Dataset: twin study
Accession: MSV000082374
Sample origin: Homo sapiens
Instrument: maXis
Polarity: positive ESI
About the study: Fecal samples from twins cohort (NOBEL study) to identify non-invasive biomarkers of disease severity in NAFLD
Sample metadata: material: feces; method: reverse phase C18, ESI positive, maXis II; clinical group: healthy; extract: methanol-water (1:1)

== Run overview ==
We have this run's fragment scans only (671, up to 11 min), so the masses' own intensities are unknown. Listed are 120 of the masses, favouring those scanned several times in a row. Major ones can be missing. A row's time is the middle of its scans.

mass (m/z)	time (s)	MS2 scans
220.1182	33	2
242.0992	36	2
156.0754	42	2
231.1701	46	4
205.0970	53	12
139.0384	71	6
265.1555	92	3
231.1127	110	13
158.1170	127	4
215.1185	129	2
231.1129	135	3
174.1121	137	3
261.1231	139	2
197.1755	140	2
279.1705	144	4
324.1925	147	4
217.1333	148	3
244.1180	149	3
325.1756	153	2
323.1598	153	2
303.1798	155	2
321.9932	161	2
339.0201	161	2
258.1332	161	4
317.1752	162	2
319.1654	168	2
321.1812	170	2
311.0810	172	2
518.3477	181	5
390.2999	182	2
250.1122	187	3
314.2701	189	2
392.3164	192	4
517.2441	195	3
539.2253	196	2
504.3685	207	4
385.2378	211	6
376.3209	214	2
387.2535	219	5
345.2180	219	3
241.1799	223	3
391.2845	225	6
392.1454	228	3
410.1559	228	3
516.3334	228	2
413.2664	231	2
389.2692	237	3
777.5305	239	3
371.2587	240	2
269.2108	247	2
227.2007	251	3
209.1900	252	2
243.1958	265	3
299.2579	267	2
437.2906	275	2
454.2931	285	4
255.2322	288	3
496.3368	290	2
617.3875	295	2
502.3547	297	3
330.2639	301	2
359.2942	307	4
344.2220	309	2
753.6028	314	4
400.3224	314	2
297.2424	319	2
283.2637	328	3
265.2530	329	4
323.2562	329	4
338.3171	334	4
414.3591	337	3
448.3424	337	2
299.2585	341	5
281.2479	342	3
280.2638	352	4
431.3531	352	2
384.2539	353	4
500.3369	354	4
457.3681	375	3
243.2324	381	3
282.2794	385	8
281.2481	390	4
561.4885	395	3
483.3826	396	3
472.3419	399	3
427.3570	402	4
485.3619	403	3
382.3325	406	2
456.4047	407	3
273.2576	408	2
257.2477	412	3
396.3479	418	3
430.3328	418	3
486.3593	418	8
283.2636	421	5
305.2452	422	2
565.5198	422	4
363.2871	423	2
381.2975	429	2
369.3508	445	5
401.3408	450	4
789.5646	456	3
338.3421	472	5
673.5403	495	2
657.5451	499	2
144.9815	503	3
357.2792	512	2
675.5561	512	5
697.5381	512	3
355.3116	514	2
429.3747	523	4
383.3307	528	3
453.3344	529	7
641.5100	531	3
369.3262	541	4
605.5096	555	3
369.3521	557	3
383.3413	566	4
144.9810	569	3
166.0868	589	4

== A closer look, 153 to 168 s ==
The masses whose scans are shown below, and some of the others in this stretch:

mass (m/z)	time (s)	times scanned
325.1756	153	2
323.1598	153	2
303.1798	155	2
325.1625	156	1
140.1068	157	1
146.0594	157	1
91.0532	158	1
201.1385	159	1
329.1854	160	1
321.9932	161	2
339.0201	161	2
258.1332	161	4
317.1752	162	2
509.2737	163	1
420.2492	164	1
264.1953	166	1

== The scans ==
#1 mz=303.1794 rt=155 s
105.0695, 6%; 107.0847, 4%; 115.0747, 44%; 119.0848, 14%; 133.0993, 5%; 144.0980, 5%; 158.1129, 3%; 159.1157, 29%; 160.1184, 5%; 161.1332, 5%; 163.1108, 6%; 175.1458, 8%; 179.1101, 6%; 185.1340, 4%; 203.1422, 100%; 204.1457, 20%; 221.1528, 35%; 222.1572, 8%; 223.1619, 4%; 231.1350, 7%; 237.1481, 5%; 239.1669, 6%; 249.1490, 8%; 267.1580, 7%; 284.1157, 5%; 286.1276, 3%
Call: Assigned product ions: 249.1490 C15H21O3+, 221.1528 C14H21O2+, 203.1422 C14H19O+, 159.1157 C12H15+, 119.0848 C9H11+, 115.0747 C6H11O2+. C15H27O6+; most likely C15H26O6 as [M+H]+. No structure assigned. (p = 0.72)

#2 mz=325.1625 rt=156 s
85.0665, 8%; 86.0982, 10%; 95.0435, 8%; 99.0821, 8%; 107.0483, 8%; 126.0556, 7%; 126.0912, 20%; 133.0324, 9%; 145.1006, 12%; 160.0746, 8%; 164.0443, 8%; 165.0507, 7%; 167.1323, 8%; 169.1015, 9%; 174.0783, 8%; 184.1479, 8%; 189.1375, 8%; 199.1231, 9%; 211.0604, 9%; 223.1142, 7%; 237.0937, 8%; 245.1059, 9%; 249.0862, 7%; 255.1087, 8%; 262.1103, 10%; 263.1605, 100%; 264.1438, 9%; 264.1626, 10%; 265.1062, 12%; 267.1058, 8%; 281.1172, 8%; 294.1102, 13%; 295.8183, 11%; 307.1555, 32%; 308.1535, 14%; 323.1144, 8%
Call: Elutes with scan 1, and together they fit one molecule, C15H26O6, as [M+H]+ there and [M+Na]+ here. The ion is then C15H26NaO6+.

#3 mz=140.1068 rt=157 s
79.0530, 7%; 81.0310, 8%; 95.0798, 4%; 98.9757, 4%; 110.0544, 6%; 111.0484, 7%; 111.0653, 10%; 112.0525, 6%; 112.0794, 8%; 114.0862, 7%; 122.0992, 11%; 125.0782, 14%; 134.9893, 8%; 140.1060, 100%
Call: Best ion formula, uncertain: C8H14NO+.

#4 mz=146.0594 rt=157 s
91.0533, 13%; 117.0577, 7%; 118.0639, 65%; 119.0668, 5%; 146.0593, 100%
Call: Best ion formula, uncertain: C9H8NO+. A better scan would help confirm this. (p = 0.82)

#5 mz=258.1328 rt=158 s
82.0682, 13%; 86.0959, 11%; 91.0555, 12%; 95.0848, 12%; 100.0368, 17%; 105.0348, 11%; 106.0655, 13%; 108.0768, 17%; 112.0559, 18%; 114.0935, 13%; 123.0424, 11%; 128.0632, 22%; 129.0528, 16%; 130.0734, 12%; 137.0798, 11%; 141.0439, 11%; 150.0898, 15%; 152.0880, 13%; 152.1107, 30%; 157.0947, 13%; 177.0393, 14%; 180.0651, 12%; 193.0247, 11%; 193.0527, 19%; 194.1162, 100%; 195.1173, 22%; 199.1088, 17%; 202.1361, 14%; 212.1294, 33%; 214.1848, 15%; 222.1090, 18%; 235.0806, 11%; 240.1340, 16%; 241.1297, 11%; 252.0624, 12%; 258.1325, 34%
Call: Best ion formula, uncertain: C12H20NO5+. A better scan would help confirm this.

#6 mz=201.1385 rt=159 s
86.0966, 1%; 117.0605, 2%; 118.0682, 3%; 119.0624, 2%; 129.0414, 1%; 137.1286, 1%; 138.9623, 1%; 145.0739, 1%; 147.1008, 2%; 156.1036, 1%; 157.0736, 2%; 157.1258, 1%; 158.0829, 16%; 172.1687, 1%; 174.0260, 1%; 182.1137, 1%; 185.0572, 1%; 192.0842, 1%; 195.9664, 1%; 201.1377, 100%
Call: Best ion formula, uncertain: C13H17N2+. (p = 0.86).
Possible structures for C13H16N2 [M+H]+ (probability):
2-(2-methylpropyl)-5-phenyl-1H-imidazole, CC(C)Cc1ncc(-c2ccccc2)[nH]1 0.06
2-butan-2-yl-5-phenyl-1H-imidazole, CCC(C)c1ncc(-c2ccccc2)[nH]1 0.06
CCCCc1ccnn1-c1ccccc1 (in silico) 0.05
something else 0.83

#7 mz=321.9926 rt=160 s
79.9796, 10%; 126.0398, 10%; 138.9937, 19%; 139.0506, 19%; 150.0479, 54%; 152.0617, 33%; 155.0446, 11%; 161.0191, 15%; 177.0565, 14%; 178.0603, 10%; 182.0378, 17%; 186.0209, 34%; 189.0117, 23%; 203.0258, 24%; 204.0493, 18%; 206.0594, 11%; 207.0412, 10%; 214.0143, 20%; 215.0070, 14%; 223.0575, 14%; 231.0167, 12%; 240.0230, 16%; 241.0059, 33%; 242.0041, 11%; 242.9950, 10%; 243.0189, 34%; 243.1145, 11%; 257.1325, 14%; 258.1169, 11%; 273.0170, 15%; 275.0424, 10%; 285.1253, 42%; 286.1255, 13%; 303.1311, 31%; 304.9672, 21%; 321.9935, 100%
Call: Best ion formula, uncertain: C14H9ClNO4S+.

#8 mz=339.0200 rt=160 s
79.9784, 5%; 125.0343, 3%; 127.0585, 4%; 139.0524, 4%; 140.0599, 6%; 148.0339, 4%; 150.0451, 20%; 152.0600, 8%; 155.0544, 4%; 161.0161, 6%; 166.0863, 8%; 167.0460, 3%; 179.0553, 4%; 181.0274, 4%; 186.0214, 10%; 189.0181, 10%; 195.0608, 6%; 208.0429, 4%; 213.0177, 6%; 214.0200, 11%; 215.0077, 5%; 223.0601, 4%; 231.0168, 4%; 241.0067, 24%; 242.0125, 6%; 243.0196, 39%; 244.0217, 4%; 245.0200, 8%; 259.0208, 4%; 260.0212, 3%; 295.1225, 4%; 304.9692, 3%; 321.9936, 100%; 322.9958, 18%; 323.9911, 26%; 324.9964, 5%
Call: C14H11ClN2O4S, [M+H]+: chlorthalidone or an isomer (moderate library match). NS(=O)(=O)c1cc(C2(O)NC(=O)c3ccccc32)ccc1Cl

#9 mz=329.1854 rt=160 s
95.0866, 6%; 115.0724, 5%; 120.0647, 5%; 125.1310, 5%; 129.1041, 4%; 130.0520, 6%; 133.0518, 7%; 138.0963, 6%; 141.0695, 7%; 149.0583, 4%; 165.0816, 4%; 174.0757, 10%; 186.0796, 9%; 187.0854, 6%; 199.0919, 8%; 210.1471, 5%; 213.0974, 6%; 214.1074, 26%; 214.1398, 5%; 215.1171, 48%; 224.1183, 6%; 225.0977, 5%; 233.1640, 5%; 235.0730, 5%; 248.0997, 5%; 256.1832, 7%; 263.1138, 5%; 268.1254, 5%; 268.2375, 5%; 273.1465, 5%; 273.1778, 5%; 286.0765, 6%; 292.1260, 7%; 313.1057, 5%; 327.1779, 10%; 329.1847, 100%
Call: Best ion formula, uncertain: C19H25N2O3+.

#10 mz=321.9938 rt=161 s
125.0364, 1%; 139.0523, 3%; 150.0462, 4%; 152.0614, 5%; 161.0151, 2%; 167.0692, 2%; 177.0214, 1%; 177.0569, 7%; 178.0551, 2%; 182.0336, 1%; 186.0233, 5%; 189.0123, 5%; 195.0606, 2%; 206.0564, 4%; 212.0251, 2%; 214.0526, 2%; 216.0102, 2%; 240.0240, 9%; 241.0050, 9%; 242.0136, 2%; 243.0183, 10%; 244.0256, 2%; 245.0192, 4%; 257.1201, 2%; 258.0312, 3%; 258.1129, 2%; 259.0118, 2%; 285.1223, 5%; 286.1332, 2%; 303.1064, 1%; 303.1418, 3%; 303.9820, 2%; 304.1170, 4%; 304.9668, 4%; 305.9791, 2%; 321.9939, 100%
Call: Comes out with scan 8, and the two masses fit one molecule, C14H11ClN2O4S, as [M+H]+ there and [M+H-NH3]+ here. The ion is then C14H9ClNO4S+.

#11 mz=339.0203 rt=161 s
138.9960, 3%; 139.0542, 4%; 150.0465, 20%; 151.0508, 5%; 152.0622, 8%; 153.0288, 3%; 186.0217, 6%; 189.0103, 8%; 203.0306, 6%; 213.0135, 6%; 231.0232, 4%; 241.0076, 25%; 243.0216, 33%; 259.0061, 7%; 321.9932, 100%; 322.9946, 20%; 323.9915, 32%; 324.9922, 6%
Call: Peaks explained: 321.9932 C14H9ClNO4S+, 243.0216 C12H7N2O2S+. [M+H]+ of C14H11ClN2O4S: chlorthalidone, NS(=O)(=O)c1cc(C2(O)NC(=O)c3ccccc32)ccc1Cl, or an isomer much like it. (p = 0.95).
Possible structures for C14H11ClN2O4S [M+H]+ (probability):
chlorthalidone, NS(=O)(=O)c1cc(C2(O)NC(=O)c3ccccc32)ccc1Cl 0.34
2-(4-chloro-3-sulfamoylbenzoyl)benzamide, NC(=O)c1ccccc1C(=O)c1ccc(Cl)c(S(N)(=O)=O)c1 (in silico) 0.05
something else 0.61

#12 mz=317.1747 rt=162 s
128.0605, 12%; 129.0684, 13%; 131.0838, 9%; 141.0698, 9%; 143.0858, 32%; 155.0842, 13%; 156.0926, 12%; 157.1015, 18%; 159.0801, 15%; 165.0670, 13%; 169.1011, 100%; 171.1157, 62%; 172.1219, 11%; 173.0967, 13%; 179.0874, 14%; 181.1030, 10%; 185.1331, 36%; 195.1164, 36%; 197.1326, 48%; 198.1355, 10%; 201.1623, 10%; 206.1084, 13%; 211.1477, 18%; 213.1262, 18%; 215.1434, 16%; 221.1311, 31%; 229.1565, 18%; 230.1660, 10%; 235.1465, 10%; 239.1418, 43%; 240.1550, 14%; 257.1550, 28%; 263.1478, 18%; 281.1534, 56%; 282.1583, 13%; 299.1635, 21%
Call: Fragment formulas: 281.1534 C19H21O2+, 197.1326 C15H17+, 171.1157 C13H15+, 169.1011 C13H13+. Composition C19H25O4+; not identified further. (p = 1.00).
Possible structures (probability):
CC1C=Cc2cc(CO)ccc2C1CCC(O)CC(O)CC(=O)O as [M+H-H2O]+ 0.06
Cc1ccc2c(c1C=CC1CC(O)CC(=O)O1)C(O)CC(C)C2 as [M+H]+ (in silico) 0.03
Cc1ccc2c(c1)C=CC(CO)C2CCC1CC(O)CC(=O)O1 as [M+H]+ 0.03
something else 0.88

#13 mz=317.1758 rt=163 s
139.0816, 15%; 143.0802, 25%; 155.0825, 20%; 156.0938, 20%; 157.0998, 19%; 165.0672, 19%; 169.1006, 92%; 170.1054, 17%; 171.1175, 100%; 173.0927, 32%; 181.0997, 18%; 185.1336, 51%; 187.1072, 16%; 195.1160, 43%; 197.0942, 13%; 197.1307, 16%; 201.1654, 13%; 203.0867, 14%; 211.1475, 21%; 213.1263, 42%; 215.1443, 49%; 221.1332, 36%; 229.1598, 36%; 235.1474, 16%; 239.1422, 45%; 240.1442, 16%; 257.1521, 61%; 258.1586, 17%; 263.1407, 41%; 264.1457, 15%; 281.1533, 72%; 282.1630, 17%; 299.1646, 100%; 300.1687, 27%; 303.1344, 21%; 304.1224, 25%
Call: Losses from the precursor: H2O to 299.1646, 2 H2O to 281.1533, C5H8O4 to 185.1336, C6H10O4 to 171.1175. Small ions: 169.1006 C13H13+.

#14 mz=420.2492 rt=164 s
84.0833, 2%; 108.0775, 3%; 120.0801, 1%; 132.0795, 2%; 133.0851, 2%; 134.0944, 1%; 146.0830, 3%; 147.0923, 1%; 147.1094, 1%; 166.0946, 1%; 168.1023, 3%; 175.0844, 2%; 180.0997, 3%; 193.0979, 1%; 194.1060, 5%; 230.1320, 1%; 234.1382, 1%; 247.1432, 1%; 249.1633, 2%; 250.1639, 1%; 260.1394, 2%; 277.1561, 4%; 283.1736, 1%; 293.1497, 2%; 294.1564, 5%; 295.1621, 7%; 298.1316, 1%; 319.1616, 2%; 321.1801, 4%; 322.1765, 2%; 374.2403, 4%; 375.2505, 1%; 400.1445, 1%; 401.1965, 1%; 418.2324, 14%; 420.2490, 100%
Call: Best ion formula, uncertain: C22H34N3O5+. A better scan would help confirm this.

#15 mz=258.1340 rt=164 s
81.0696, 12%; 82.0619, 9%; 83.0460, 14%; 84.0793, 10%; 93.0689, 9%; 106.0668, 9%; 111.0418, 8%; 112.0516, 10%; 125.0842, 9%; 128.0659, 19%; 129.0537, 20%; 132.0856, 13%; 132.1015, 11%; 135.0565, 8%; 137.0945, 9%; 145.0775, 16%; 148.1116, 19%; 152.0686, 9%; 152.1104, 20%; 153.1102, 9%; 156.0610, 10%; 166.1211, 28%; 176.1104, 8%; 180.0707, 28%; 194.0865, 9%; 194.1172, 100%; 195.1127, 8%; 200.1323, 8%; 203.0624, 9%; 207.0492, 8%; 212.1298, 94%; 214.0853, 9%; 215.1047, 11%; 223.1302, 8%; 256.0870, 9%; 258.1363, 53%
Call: Losses from the precursor: CH2O2 + H2O to 194.1172. Small ions: 148.1116 C10H14N+, 132.1015 C6H14NO2+, 93.0689 C7H9+, 81.0696 C6H9+.

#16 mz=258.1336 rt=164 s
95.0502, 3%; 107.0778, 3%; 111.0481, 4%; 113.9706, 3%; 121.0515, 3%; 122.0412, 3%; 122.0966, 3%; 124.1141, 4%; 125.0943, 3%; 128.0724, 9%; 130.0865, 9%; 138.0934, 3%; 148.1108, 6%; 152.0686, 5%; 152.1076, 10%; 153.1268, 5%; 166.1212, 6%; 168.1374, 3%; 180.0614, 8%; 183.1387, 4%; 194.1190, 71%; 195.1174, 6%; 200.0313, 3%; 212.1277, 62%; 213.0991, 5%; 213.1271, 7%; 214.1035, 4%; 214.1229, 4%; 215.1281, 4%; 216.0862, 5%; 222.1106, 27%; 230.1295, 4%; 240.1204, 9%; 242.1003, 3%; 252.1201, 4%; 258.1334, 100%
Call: Composition C12H20NO5+; not identified further. A better scan would help confirm this.

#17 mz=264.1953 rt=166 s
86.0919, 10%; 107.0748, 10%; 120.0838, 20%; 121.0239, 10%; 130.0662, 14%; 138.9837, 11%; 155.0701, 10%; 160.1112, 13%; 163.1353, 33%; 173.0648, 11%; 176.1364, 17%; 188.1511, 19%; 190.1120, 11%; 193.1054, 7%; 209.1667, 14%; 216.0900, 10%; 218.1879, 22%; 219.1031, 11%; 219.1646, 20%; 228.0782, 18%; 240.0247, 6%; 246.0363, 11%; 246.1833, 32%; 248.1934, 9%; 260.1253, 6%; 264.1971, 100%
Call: Losses from the precursor: H2O to 246.1833. Small ions: 160.1112 C11H14N+.

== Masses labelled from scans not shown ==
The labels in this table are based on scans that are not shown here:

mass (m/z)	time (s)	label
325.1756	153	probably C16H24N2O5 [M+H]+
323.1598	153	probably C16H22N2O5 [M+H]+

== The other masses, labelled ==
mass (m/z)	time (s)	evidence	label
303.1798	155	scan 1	probably C15H26O6 [M+H]+
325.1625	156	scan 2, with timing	probably [M+Na]+ of the molecule that gives 303.1798 (C15H26O6)
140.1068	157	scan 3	tentatively C8H14NO+
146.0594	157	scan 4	tentatively C9H8NO+
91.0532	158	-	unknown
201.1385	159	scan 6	tentatively C13H17N2+
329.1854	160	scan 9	tentatively C19H25N2O3+
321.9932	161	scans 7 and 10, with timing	probably [M+H-NH3]+ of the molecule that gives 339.0201 (chlorthalidone or an isomer)
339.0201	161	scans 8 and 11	chlorthalidone or an isomer, C14H11ClN2O4S [M+H]+
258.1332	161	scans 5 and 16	tentatively C12H20NO5+
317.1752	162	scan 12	C19H25O4+
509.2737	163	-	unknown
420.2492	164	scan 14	tentatively C22H34N3O5+
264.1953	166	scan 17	unknown

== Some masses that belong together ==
- At 155 s, 2 masses probably come from one molecule, C15H26O6: 303.1798 [M+H]+ and 325.1625 [M+Na]+.
- At 161 s, 2 masses probably come from one molecule, chlorthalidone or an isomer (C14H11ClN2O4S): 339.0201 [M+H]+ and 321.9932 [M+H-NH3]+.